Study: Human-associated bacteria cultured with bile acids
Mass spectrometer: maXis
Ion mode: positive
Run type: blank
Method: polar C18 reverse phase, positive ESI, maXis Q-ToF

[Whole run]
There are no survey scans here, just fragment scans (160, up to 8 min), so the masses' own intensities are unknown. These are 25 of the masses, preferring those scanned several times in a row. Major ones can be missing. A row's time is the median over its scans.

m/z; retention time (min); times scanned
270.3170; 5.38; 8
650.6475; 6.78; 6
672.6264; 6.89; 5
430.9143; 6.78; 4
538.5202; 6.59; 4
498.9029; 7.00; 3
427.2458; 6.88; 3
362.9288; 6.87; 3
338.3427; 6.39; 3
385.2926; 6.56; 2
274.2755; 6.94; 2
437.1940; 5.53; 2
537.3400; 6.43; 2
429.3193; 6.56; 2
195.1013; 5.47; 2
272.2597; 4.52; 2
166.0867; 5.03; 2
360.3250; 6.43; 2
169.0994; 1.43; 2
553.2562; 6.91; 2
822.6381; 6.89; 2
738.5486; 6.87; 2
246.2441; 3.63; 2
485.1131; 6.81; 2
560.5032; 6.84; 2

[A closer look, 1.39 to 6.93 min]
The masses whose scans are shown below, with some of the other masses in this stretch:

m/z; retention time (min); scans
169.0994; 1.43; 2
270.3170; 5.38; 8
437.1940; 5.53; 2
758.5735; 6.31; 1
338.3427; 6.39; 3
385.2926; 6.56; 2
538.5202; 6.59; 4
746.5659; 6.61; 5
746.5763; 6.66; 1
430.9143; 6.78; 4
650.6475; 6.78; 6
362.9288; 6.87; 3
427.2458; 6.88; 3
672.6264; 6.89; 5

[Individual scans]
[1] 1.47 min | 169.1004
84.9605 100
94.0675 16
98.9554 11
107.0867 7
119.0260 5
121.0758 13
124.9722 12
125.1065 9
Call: Mass differences fit C2H5NO2 to 94.0675. No formula scored well. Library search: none.

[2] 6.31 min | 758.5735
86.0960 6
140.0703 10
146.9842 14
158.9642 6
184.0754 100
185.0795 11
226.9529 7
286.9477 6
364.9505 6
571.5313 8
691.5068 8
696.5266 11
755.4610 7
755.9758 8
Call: Tentatively the lipid PC 34:2 (C42H80NO8P, [M+H]+). Estimated probability 0.58.
Peaks:
86.0960 = C5H12N+
140.0703 = C7H10NO2+
146.9842 = C4H4O4P+
184.0754 = C12H10NO+
571.5313 = C35H71O5+ loss of C7H10NO3P
691.5068 = C41H72O6P+

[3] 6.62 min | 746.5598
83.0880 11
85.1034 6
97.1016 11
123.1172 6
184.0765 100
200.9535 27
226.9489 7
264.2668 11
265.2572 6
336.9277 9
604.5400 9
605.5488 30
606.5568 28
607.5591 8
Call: Small ions: 123.1172 C9H15+, 97.1016 C7H13+. No formula scored well. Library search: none.

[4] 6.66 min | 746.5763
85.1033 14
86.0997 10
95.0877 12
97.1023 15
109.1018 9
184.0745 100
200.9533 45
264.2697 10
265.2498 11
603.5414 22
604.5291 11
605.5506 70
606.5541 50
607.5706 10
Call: Small ions: 109.1018 C8H13+. No formula scored well. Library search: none.

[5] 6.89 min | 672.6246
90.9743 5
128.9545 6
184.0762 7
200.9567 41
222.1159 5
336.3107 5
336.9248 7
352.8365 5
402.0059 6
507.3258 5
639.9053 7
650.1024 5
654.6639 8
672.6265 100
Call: The ion is C42H83NNaO3+. Another ion of the same compound would help confirm this.

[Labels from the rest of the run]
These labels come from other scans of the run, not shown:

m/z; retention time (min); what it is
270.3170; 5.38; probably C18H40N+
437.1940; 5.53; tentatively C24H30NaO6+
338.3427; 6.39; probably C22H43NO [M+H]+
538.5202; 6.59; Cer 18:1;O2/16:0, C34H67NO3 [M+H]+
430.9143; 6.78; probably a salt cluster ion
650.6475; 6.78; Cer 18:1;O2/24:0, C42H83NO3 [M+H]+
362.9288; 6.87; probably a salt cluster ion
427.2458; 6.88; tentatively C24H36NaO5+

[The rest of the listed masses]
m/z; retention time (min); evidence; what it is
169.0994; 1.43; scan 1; unknown
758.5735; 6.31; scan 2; tentatively PC 34:2, C42H80NO8P [M+H]+
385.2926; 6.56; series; probably an ethoxylated polymer, in a series with steps of C2H4O
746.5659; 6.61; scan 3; unknown
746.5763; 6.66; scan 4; unknown
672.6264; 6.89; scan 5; probably C42H83NNaO3+